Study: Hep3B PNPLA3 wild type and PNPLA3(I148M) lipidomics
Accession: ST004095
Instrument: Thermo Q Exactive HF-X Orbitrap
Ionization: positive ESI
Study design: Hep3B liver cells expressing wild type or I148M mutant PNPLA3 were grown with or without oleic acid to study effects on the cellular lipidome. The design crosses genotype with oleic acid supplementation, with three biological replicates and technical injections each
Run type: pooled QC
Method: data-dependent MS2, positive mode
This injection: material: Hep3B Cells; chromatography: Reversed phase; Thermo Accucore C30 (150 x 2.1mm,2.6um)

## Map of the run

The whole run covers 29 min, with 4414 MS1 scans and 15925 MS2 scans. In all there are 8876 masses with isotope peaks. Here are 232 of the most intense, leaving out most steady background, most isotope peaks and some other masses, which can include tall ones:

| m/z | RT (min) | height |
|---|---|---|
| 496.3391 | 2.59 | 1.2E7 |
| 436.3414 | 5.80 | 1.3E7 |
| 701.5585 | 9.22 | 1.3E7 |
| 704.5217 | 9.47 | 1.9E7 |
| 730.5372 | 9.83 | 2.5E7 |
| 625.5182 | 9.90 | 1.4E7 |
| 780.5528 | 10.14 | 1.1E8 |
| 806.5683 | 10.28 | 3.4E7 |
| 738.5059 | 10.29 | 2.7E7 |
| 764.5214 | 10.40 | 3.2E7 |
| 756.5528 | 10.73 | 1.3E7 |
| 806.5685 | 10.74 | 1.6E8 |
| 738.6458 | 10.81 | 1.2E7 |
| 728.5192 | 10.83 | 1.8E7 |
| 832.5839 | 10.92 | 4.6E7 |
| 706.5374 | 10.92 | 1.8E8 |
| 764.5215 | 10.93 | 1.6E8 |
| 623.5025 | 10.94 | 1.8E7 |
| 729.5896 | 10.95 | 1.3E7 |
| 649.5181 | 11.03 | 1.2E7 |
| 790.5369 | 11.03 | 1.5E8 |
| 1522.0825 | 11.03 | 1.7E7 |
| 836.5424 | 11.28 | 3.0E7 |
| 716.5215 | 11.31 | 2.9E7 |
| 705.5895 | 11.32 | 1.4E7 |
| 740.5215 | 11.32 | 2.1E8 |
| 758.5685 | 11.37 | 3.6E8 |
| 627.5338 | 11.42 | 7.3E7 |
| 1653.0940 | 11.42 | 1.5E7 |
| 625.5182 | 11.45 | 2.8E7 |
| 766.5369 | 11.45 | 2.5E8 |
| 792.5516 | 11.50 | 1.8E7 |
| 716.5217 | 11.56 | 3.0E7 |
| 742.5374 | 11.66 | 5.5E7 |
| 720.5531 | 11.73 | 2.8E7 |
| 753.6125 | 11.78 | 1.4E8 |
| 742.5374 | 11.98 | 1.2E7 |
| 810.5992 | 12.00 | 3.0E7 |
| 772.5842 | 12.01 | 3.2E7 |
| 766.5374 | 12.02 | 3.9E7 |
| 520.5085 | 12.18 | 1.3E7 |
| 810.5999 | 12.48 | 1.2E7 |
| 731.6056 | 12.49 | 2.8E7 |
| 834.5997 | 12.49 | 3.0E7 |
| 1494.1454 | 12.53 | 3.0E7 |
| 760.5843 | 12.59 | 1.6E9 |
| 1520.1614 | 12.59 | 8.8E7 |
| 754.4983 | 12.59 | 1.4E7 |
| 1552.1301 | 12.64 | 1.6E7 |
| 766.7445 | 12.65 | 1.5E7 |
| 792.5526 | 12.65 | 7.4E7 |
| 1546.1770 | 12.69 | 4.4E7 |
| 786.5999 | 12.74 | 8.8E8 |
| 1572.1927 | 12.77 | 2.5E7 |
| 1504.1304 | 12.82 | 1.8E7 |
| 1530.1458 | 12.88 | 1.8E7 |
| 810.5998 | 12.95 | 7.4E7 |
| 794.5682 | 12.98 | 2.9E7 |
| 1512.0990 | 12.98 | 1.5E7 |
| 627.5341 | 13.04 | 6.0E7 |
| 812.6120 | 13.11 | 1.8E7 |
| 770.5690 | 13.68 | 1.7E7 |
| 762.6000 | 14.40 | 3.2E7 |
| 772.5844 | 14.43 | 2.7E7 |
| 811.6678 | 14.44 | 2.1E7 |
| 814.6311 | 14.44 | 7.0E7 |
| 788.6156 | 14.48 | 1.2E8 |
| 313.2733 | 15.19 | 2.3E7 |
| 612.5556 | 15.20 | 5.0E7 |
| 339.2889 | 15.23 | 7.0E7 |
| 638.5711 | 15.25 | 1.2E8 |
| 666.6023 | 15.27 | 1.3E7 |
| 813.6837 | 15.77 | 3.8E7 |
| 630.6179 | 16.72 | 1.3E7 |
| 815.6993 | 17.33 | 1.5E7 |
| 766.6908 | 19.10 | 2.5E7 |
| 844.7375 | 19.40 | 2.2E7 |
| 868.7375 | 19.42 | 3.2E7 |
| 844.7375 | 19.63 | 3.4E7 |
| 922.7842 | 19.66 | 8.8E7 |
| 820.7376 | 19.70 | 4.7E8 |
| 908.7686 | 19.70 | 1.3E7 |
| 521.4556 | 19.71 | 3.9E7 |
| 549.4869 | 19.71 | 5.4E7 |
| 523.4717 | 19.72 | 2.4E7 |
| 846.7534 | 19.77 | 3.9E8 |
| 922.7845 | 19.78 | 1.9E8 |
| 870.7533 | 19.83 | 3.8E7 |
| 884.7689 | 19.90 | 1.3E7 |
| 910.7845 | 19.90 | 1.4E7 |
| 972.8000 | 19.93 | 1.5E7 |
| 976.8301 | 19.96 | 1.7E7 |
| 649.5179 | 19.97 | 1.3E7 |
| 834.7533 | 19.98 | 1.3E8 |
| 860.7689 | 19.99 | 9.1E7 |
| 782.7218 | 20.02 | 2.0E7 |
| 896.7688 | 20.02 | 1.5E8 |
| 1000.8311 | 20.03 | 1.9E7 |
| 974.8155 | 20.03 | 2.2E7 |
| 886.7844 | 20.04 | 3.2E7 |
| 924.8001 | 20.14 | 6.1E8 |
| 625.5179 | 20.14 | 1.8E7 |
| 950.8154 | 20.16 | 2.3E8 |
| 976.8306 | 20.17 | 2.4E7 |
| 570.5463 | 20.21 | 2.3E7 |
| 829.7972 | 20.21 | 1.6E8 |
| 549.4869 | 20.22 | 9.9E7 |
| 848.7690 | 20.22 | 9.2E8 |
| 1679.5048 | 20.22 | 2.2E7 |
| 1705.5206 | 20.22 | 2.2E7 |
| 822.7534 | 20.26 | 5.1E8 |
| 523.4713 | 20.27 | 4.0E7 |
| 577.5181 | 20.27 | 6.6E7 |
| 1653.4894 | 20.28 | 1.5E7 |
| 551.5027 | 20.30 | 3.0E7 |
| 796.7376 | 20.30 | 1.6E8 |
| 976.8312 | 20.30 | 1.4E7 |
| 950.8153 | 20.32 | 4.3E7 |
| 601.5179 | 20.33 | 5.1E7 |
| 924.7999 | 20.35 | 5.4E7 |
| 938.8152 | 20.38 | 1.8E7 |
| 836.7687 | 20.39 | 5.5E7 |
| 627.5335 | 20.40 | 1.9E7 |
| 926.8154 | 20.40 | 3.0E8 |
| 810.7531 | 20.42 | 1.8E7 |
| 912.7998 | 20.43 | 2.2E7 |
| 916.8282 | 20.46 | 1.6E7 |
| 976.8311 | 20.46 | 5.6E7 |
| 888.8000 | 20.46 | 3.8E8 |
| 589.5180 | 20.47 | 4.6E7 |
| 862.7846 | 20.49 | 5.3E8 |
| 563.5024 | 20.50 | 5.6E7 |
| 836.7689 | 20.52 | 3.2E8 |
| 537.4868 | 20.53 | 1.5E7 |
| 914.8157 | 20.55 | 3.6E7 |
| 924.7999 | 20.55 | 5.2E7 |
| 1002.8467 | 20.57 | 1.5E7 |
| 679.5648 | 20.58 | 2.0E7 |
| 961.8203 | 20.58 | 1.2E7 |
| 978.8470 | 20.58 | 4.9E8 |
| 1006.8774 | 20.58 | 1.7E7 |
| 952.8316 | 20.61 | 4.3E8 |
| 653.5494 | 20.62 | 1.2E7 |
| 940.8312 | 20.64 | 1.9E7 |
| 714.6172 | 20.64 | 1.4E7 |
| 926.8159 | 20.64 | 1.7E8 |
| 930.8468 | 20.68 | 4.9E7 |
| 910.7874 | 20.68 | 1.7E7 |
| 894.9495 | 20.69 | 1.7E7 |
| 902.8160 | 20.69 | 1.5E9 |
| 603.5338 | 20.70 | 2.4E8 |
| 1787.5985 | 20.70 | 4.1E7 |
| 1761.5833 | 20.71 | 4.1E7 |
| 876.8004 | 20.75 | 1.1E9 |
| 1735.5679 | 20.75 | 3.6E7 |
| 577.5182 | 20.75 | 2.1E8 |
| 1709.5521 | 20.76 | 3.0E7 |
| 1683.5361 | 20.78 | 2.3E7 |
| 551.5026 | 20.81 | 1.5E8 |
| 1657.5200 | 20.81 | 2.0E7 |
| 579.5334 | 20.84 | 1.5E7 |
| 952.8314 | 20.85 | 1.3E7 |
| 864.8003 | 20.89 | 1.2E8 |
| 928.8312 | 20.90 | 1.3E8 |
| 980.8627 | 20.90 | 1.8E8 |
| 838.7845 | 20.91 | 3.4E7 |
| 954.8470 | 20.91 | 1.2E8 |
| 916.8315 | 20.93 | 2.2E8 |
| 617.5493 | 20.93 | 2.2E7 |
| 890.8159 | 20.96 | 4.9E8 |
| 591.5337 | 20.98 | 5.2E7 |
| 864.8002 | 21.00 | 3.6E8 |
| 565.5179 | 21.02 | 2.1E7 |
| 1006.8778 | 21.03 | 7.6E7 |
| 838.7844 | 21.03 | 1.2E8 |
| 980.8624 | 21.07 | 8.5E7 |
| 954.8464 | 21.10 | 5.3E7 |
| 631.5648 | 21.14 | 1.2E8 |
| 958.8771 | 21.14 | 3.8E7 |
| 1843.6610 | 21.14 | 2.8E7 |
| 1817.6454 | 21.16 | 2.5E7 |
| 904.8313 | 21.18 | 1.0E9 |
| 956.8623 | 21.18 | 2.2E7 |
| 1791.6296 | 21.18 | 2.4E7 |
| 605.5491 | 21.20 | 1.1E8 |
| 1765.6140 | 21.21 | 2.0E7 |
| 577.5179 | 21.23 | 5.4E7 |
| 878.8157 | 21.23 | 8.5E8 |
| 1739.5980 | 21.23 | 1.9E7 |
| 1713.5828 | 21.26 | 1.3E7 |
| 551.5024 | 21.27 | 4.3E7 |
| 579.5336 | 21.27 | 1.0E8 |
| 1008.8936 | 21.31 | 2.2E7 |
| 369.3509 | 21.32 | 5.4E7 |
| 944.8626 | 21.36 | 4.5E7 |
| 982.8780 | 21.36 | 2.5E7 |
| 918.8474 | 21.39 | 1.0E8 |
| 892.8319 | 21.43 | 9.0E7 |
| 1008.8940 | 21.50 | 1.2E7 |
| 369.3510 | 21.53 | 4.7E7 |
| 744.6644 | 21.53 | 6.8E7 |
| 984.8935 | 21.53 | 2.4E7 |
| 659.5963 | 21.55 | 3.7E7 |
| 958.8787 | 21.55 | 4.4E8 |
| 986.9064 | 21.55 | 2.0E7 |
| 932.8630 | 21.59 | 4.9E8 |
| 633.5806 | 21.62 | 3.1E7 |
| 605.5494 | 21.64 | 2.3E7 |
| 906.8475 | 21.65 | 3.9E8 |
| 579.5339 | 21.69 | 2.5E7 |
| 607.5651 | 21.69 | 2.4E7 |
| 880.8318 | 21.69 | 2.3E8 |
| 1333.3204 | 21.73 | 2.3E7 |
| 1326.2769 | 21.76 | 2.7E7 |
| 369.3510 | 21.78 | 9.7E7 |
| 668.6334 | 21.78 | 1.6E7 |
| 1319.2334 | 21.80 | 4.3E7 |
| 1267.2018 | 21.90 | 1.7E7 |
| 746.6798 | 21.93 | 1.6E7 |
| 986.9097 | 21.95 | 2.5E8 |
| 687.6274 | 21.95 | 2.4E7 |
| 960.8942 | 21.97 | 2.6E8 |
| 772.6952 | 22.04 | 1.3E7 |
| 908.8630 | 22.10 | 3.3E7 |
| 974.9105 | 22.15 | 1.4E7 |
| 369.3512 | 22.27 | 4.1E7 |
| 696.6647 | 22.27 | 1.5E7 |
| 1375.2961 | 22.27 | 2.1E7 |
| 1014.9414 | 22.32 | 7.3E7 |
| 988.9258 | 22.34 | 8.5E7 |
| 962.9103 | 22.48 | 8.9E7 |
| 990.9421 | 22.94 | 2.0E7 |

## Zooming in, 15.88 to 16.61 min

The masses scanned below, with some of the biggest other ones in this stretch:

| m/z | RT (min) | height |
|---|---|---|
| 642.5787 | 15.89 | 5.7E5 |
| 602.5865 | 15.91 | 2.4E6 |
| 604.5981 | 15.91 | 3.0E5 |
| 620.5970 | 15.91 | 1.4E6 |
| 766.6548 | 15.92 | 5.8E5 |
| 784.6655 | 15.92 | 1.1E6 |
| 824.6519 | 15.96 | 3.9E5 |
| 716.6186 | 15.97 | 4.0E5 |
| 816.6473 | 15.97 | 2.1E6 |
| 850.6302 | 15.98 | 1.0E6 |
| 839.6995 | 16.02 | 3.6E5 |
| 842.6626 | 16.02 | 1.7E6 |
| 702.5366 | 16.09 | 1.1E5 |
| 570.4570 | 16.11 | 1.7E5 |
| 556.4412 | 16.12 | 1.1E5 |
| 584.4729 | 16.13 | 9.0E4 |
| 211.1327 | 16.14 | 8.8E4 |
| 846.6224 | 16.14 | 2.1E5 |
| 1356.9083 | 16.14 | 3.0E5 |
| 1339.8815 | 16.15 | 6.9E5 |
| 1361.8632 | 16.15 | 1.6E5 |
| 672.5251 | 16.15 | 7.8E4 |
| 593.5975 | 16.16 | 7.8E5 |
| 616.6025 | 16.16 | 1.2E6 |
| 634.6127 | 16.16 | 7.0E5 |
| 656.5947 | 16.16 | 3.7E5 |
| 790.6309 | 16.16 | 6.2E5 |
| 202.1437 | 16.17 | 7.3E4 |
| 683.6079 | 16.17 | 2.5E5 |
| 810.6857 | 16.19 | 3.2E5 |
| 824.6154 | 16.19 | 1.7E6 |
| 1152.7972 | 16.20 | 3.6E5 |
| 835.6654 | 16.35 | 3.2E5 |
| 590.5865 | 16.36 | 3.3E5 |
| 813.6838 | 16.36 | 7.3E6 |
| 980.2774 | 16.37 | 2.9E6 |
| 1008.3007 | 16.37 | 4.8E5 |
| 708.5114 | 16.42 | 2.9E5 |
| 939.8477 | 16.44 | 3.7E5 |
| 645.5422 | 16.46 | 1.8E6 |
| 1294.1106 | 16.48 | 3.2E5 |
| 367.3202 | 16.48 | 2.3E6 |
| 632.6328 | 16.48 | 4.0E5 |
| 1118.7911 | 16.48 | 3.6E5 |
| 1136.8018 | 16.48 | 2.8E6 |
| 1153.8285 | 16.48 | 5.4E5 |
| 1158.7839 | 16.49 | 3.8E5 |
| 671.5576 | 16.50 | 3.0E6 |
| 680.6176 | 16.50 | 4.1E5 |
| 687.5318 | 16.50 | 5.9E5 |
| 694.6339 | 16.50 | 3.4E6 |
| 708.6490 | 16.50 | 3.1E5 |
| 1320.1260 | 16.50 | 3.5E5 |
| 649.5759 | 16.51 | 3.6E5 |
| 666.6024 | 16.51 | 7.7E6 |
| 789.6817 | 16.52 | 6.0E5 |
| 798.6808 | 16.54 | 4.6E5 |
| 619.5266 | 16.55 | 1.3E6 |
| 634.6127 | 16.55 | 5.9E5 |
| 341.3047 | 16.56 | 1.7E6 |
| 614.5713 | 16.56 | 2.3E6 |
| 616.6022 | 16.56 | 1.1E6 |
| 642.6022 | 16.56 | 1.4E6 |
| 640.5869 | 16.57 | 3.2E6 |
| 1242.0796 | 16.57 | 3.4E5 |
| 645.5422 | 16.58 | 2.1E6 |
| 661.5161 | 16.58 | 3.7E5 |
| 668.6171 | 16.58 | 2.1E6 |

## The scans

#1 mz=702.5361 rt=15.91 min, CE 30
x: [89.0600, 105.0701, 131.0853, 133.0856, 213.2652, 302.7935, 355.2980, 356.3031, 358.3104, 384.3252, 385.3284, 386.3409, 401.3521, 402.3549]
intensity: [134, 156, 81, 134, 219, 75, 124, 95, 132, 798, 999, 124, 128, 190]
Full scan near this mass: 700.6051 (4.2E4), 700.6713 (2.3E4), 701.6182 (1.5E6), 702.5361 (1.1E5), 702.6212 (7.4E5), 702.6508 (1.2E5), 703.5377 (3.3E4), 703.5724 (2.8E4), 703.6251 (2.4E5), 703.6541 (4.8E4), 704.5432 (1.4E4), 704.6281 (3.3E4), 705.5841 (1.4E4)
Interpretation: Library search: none. No formula scored well. The spectrum may be mixed.

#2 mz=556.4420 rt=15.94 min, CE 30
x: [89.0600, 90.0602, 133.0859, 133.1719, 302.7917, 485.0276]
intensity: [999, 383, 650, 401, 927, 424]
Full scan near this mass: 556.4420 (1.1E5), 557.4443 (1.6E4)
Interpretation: Ion formula probably C28H62NO9+. A better scan would help confirm this. Some main peaks are unassigned, so the spectrum may be mixed.

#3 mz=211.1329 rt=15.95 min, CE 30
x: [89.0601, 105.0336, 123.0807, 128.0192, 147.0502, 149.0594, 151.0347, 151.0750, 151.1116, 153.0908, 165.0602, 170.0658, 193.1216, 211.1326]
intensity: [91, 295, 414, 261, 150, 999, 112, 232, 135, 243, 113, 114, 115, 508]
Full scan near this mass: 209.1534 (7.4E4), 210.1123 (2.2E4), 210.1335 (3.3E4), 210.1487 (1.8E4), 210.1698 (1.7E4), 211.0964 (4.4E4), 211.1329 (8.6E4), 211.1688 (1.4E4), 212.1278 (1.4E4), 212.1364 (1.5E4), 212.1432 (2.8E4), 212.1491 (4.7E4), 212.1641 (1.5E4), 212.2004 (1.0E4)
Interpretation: C12H19O3+; most likely C12H18O3 as [M+H]+. No structure assigned. (p = 0.72).
Peak formulas, by exact mass: 105.0336 C7H5O+; 123.0807 C8H11O+; 149.0594 C9H9O2+; 151.0750 C9H11O2+; 151.1116 C10H15O+; 153.0908 C9H13O2+; 211.1326 C12H19O3+ (precursor)

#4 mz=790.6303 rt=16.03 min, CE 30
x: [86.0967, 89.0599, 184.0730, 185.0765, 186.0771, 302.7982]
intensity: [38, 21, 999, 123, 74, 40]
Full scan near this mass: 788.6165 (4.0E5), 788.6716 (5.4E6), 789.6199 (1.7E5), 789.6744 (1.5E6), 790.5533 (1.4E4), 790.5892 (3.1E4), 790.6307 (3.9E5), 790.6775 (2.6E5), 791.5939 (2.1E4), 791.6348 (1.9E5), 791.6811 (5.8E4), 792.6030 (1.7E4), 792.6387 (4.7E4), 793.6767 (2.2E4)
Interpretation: Fragments are those of a phosphatidylcholine. Mass fits PC 36:0, C44H88NO8P, as [M+H]+.
Peak formulas, by exact mass: 184.0730 C5H15NO4P+

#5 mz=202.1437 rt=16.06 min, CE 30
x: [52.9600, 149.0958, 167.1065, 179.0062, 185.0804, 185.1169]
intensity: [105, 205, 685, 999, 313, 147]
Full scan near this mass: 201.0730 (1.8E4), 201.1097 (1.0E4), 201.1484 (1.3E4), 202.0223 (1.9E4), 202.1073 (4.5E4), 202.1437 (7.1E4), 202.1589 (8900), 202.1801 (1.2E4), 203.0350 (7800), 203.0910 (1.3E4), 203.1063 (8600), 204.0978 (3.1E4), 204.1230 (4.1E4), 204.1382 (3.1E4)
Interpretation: C10H20NO3+; most likely C10H16O3 as [M+NH4]+. No structure assigned. The spectrum may be mixed.

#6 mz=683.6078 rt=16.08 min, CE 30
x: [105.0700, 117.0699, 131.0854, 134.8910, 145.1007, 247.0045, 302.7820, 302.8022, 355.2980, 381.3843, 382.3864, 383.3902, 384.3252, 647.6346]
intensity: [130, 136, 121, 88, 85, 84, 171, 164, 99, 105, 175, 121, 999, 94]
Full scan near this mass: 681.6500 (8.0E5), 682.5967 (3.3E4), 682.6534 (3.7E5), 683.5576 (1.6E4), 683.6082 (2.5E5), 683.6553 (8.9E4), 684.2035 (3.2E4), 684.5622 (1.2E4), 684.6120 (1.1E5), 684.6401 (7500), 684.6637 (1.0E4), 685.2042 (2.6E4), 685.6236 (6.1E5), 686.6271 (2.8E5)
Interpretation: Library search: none. Ranked ion formulas (unconfirmed): C42H84O4P+, score 0.08.

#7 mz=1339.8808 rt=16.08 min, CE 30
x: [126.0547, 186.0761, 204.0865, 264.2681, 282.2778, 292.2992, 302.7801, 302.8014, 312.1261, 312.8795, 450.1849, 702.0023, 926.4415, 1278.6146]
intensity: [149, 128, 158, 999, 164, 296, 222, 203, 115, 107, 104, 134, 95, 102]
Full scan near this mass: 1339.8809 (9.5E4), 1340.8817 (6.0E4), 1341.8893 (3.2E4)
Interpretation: C68H127N2O23+; most likely C68H126N2O23 as [M+H]+. No structure assigned.

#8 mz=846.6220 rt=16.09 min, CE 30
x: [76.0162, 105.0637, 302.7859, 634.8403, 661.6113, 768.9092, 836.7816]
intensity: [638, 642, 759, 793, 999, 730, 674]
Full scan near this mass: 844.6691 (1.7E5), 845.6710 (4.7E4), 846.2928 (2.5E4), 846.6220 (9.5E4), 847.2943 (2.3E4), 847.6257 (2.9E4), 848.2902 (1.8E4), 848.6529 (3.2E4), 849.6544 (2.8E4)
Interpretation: [M+H]+ of PS 40:1, C46H88NO10P (rule-based lipid annotation).

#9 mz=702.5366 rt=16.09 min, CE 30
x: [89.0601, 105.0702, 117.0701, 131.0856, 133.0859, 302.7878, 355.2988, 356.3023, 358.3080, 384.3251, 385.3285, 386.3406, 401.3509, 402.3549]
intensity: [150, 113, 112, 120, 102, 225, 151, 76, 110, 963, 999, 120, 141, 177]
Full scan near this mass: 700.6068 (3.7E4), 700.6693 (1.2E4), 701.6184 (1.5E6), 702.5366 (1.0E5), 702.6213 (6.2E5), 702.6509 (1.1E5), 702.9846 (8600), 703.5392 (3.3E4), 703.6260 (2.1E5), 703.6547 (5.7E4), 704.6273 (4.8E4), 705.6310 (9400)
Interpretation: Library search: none. No formula scored well. The spectrum may be mixed.

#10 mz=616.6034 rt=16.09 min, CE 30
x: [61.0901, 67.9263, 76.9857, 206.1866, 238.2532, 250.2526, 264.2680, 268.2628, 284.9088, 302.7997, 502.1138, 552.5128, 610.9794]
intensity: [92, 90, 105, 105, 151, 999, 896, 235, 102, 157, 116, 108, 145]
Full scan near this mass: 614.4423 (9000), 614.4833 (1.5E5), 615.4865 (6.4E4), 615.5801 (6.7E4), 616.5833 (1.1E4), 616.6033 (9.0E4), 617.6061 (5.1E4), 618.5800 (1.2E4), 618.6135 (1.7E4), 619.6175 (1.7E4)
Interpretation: Fragments are those of a ceramide. Mass fits Cer 41:2;O2, C41H79NO3, as [M+H-H2O]+. Only the total of carbons and double bonds is known.
Peak formulas, by exact mass: 238.2532 C16H32N+; 250.2526 C17H32N+

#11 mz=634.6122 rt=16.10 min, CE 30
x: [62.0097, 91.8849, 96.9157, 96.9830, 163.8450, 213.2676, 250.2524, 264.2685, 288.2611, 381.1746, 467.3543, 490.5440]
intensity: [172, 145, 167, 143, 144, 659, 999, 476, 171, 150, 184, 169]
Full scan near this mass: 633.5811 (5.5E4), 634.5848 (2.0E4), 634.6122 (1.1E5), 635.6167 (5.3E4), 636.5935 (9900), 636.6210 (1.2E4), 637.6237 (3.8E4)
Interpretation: Ion formula probably C41H80NO3+. Some main peaks are unassigned, so the spectrum may be mixed.

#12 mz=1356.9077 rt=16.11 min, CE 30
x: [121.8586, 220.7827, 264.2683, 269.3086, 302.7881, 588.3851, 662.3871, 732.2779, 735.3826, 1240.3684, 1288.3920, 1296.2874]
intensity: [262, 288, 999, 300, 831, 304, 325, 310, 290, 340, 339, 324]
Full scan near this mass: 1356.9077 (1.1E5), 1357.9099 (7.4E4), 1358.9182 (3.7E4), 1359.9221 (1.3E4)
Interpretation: Ion formula probably C68H130N3O23+. Another ion of the same compound would help confirm this. Some main peaks are unassigned, so the spectrum may be mixed.

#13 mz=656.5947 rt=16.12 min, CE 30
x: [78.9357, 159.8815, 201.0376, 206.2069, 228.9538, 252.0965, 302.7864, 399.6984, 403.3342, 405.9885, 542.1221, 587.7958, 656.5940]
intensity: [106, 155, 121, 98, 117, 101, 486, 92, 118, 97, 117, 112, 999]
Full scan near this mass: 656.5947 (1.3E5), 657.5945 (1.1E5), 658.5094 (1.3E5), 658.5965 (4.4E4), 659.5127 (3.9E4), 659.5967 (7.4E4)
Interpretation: Ion formula probably C41H79NNaO3+. Another ion of the same compound would help confirm this. Some main peaks are unassigned, so the spectrum may be mixed.

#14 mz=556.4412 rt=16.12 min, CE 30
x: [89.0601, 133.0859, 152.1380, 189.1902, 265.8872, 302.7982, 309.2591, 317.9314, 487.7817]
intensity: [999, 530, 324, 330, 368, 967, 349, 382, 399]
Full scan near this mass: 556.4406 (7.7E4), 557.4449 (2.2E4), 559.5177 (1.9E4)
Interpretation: Tentatively Octaethylene glycol monododecyl ether, CCCCCCCCCCCCOCCOCCOCCOCCOCCOCCOCCOCCO or a related isomer (C28H58O9, [M+NH4]+). Some main peaks are unassigned, so the spectrum may be mixed.

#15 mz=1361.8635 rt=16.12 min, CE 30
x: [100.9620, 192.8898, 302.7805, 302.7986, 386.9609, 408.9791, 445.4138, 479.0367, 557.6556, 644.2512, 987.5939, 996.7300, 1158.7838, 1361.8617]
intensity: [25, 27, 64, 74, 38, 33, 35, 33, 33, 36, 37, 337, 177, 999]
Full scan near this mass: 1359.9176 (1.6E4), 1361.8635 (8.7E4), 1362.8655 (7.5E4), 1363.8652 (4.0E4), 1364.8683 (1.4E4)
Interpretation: Appears at about the same time as scan 7, and the two masses fit one molecule, C68H126N2O23, as [M+H]+ there and [M+Na]+ here. That would make the ion C68H126N2NaO23+.

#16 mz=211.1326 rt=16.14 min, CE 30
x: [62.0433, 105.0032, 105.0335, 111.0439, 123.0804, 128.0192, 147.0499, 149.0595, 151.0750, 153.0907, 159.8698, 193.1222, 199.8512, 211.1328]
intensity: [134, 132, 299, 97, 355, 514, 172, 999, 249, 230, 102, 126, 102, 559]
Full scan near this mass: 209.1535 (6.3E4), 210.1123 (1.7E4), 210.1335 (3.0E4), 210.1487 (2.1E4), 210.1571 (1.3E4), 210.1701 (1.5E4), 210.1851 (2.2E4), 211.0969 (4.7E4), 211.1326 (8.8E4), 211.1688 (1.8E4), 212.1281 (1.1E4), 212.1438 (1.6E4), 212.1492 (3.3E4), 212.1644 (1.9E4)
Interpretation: C12H19O3+; most likely C12H18O3 as [M+H]+. No structure assigned. (p = 0.79).
Peak formulas, by exact mass: 105.0335 C7H5O+; 111.0439 C6H7O2+; 123.0804 C8H11O+; 149.0595 C9H9O2+; 151.0750 C9H11O2+; 153.0907 C9H13O2+; 193.1222 C12H17O2+; 211.1328 C12H19O3+ (precursor)

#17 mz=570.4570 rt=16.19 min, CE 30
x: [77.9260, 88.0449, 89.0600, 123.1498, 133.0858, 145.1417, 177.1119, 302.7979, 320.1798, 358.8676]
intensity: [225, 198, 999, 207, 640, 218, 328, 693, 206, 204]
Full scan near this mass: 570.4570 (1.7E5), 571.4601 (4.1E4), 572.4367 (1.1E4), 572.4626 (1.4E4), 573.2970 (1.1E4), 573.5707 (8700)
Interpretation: Ion formula probably C29H64NO9+. (p = 0.55).
Peak formulas, by exact mass: 89.0600 C4H9O2+; 133.0858 C6H13O3+; 177.1119 C8H17O4+

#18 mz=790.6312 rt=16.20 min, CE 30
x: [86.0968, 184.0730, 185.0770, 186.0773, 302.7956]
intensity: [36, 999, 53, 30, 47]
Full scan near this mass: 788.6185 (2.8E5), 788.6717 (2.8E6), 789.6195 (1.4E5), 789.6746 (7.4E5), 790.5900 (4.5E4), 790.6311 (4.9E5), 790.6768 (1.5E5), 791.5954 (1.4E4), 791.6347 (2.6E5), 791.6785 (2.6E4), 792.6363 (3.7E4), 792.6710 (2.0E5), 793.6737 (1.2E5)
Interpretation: PC 36:0, C44H88NO8P, [M+H]+; phosphatidylcholine by its class-specific fragments.
Peak formulas, by exact mass: 184.0730 C5H15NO4P+

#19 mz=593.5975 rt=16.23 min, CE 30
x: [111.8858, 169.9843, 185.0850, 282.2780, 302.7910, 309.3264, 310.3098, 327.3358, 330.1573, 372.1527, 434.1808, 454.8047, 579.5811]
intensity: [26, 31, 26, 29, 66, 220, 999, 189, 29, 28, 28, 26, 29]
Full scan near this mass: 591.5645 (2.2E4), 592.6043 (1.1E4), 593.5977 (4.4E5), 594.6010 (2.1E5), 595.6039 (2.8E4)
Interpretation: Ion formula probably C38H77N2O2+. A better scan would help confirm this.

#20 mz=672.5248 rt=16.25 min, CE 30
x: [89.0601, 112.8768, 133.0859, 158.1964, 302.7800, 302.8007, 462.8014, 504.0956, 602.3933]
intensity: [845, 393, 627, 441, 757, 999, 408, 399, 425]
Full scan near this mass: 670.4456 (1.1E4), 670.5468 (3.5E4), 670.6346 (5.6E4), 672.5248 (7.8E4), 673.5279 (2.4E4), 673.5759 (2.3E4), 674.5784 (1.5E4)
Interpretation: Ion formula probably C34H74NO11+. Some main peaks are unassigned, so the spectrum may be mixed.

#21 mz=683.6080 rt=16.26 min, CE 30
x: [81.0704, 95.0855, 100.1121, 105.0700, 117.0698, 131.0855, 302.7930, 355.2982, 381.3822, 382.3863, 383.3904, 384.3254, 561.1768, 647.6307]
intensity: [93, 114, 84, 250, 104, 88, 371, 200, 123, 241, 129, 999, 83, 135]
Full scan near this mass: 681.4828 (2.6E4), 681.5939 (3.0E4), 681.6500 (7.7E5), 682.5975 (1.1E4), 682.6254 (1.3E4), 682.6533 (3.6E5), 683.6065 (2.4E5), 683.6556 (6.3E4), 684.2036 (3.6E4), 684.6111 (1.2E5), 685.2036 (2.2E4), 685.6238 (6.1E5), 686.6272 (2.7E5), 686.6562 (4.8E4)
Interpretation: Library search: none. No formula scored well.

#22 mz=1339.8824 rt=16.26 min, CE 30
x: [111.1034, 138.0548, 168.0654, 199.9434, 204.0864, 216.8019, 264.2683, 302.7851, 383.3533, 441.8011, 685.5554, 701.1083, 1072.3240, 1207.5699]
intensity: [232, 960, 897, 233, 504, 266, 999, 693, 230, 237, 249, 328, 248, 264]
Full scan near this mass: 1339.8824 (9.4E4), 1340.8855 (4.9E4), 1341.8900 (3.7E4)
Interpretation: Ion formula probably C68H127N2O23+. A better scan would help confirm this. (p = 0.73).
Chance of each structure for C68H126N2O23 [M+H]+: 24% Gb4Cer d18:1/24:0, CCCCCCCCCCCCCC=CC(O)C(COC1OC(CO)C(OC2OC(CO)C(OC3OC(CO)C(O)C(OC4OC(CO)C(O)C(O)C4NC(C)=O)C3O)C(O)C2O)C(O)C1O)NC(=O)CCCCCCCCCCCCCCCCCCCCCCC; 6% GA1 d18:1/24:0, CCCCCCCCCCCCCC=CC(O)C(COC1OC(CO)C(OC2OC(CO)C(OC3OC(CO)C(O)C(OC4OC(CO)C(O)C(O)C4O)C3NC(C)=O)C(O)C2O)C(O)C1O)NC(=O)CCCCCCCCCCCCCCCCCCCCCCC; 5% iGb4Cer d18:1/24:0, CCCCCCCCCCCCCC=CC(O)C(COC1OC(CO)C(OC2OC(CO)C(O)C(OC3OC(CO)C(O)C(OC4OC(CO)C(O)C(O)C4NC(C)=O)C3O)C2O)C(O)C1O)NC(=O)CCCCCCCCCCCCCCCCCCCCCCC; 65% none of these
Peak formulas, by exact mass: 138.0548 C7H8NO2+; 168.0654 C8H10NO3+; 204.0864 C8H14NO5+; 264.2683 C18H34N+; 383.3533 C24H47O3+

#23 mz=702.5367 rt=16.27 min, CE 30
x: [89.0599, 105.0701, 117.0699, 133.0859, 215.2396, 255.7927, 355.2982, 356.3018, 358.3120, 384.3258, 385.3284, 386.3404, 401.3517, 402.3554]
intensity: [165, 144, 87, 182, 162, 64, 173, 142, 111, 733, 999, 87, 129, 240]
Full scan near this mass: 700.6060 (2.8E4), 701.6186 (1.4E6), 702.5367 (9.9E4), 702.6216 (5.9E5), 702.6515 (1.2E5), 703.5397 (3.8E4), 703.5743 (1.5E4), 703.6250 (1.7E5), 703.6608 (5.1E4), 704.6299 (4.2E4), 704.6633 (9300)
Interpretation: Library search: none. No formula scored well. The spectrum may be mixed.

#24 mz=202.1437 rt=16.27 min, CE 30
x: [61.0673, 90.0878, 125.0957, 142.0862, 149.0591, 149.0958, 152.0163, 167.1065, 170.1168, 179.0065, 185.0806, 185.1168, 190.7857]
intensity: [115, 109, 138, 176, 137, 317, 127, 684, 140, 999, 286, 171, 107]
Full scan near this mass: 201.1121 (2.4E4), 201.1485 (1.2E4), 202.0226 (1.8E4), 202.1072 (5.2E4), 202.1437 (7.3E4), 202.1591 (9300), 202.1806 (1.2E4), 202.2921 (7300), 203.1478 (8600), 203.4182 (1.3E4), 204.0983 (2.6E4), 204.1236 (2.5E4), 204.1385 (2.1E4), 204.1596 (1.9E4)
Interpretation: C10H20NO3+; most likely C10H16O3 as [M+NH4]+. No structure assigned. The spectrum may be mixed.

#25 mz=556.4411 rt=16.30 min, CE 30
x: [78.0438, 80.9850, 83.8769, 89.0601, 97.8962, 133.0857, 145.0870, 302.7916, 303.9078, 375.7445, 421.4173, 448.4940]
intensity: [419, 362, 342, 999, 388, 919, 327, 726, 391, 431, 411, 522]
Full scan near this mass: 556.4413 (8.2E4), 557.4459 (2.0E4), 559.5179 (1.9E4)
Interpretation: C28H62NO9+; most likely C28H58O9 as [M+NH4]+. No structure assigned. Some main peaks are unassigned, so the spectrum may be mixed.

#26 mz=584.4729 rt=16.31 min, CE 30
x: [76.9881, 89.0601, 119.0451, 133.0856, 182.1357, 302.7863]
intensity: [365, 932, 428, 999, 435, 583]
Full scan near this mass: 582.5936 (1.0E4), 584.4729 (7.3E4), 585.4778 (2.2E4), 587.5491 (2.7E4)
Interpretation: Ion formula probably C30H66NO9+. (p = 0.58).
Chance of each structure for C30H62O9 [M+NH4]+: 39% CCCCCCCCCCCCCCOCCOCCOCCOCCOCCOCCOCCOCCO; 61% none of these
Peak formulas, by exact mass: 89.0601 C4H9O2+; 133.0856 C6H13O3+

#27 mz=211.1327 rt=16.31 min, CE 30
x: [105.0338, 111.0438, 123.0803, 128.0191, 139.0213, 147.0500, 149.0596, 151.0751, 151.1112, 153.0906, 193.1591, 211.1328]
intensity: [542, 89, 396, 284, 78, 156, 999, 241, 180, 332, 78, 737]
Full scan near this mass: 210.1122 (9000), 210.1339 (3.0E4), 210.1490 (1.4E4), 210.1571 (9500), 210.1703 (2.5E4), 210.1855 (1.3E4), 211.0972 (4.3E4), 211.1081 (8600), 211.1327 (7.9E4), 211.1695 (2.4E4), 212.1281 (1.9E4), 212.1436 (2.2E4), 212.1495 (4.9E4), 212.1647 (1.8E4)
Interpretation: C12H19O3+; most likely C12H18O3 as [M+H]+. No structure assigned. (p = 0.88).
Peak formulas, by exact mass: 105.0338 C7H5O+; 111.0438 C6H7O2+; 123.0803 C8H11O+; 149.0596 C9H9O2+; 151.0751 C9H11O2+; 151.1112 C10H15O+; 153.0906 C9H13O2+; 211.1328 C12H19O3+ (precursor)

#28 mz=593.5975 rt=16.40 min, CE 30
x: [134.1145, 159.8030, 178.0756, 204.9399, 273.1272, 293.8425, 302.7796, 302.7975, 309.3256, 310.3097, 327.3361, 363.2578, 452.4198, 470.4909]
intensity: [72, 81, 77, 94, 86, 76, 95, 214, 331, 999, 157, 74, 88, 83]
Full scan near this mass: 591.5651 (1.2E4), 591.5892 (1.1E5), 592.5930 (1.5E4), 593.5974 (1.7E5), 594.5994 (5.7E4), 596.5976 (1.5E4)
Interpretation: Ion formula probably C38H77N2O2+.

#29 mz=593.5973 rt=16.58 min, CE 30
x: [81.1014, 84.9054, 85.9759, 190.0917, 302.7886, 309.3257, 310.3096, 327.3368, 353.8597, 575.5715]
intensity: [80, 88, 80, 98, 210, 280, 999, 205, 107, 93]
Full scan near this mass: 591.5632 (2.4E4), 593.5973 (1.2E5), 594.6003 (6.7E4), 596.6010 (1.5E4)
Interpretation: Ion formula probably C38H77N2O2+. A better scan would help confirm this.

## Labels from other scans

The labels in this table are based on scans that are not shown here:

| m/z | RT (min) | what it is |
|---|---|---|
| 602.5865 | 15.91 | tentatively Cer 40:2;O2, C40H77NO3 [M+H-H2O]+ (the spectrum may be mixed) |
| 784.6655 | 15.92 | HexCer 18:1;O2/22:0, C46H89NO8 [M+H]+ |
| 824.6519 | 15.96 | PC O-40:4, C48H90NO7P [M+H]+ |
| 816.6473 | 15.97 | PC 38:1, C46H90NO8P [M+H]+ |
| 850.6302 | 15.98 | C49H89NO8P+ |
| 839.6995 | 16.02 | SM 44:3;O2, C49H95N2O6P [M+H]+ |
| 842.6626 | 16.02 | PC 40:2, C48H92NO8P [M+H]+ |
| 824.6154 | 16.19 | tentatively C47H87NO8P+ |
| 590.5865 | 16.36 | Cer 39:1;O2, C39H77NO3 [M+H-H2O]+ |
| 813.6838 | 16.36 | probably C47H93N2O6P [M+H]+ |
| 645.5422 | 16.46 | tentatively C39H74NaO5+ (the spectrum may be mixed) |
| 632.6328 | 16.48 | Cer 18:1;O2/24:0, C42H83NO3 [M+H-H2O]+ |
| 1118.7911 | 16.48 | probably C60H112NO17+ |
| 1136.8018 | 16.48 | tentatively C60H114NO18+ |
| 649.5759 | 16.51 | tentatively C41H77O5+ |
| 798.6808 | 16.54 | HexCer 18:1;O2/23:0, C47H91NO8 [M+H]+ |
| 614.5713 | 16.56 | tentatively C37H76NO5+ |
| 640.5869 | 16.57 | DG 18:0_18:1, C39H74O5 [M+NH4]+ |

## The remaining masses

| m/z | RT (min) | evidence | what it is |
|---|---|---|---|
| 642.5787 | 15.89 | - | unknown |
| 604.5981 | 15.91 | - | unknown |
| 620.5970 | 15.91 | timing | probably [M+H]+ of the molecule that gives 602.5865 (tentatively Cer 40:2;O2) |
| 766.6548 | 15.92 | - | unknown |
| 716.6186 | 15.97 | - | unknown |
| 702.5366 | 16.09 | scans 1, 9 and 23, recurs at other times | unknown (perhaps background, or a peak's tail) |
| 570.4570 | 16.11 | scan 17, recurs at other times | tentatively C29H64NO9+ (perhaps background, or a peak's tail) |
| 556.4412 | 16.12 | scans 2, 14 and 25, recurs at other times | tentatively Octaethylene glycol monododecyl ether or an isomer, C28H58O9 [M+NH4]+ (the spectrum may be mixed), usually a lab contaminant (perhaps background, or a peak's tail) |
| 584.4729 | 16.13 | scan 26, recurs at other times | tentatively C30H66NO9+ (perhaps background, or a peak's tail) |
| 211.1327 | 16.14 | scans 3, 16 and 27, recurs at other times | probably C12H18O3 [M+H]+ (perhaps background, or a peak's tail) |
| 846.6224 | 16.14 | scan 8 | PS 40:1, C46H88NO10P [M+H]+ |
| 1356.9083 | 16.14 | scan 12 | tentatively C68H130N3O23+ (the spectrum may be mixed) |
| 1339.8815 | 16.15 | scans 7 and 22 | probably C68H126N2O23 [M+H]+ |
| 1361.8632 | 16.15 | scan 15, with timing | probably [M+Na]+ of the molecule that gives 1339.8815 (C68H126N2O23) |
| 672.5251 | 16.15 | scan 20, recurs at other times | tentatively C34H74NO11+ (the spectrum may be mixed) (perhaps background, or a peak's tail) |
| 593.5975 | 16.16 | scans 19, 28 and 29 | tentatively C38H77N2O2+ |
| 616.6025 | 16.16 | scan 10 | Cer 41:2;O2, C41H79NO3 [M+H-H2O]+ |
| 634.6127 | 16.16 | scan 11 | tentatively C41H80NO3+ (the spectrum may be mixed) |
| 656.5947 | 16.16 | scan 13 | tentatively C41H79NNaO3+ (the spectrum may be mixed) |
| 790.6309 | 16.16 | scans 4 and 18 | PC 36:0, C44H88NO8P [M+H]+ |
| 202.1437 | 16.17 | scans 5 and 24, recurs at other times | probably C10H16O3 [M+NH4]+ (the spectrum may be mixed) (perhaps background, or a peak's tail) |
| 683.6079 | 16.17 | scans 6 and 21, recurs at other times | unknown (perhaps background, or a peak's tail) |
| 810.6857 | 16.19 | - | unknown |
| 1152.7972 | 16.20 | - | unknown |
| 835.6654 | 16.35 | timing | probably [M+Na]+ of the molecule that gives 813.6838 (C47H93N2O6P) |
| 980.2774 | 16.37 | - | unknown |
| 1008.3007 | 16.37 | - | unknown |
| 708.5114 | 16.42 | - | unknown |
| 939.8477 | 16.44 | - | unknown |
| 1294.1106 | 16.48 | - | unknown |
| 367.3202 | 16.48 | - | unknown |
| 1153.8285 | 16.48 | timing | probably [M+NH4]+ of the molecule that gives 1136.8018 (tentatively C60H113NO18) |
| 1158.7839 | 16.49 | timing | probably [M+Na]+ of the molecule that gives 1136.8018 (tentatively C60H113NO18) |
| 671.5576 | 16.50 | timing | probably [M+Na]+ of the molecule that gives 649.5759 (tentatively C41H76O5) |
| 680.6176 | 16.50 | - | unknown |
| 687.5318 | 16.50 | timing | probably [M+K]+ of the molecule that gives 649.5759 (tentatively C41H76O5) |
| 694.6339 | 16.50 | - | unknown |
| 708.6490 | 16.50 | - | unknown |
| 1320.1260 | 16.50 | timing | probably [2M+Na]+ of the molecule that gives 649.5759 (tentatively C41H76O5) |
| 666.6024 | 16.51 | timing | probably [M+NH4]+ of the molecule that gives 649.5759 (tentatively C41H76O5) |
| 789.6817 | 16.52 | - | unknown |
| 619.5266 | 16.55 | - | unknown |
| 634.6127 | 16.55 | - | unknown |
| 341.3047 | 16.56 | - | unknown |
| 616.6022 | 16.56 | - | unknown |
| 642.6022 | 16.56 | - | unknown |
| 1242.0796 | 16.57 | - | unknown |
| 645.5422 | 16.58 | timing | probably [M+Na]+ of the molecule that gives 640.5869 (DG 18:0_18:1) |
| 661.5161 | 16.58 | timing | probably [M+K]+ of the molecule that gives 640.5869 (DG 18:0_18:1) |
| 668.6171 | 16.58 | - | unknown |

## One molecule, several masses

- At 15.91 min, 2 masses probably come from one molecule, tentatively Cer 40:2;O2 (C40H77NO3): 602.5865 [M+H-H2O]+ and 620.5970 [M+H]+.
- At 16.15 min, 2 masses probably come from one molecule, C68H126N2O23: 1339.8815 [M+H]+ and 1361.8632 [M+Na]+.
- At 16.36 min, 2 masses probably come from one molecule, C47H93N2O6P: 813.6838 [M+H]+ and 835.6654 [M+Na]+.
- At 16.48 min, 3 masses probably come from one molecule, C60H113NO18: 1136.8018 [M+H]+, 1158.7839 [M+Na]+ and 1153.8285 [M+NH4]+.
- At 16.51 min, 5 masses probably come from one molecule, C41H76O5: 649.5759 [M+H]+, 671.5576 [M+Na]+, 666.6024 [M+NH4]+, 687.5318 [M+K]+ and 1320.1260 [2M+Na]+.
- At 16.57 min, 3 masses probably come from one molecule, DG 18:0_18:1 (C39H74O5): 640.5869 [M+NH4]+, 645.5422 [M+Na]+ and 661.5161 [M+K]+.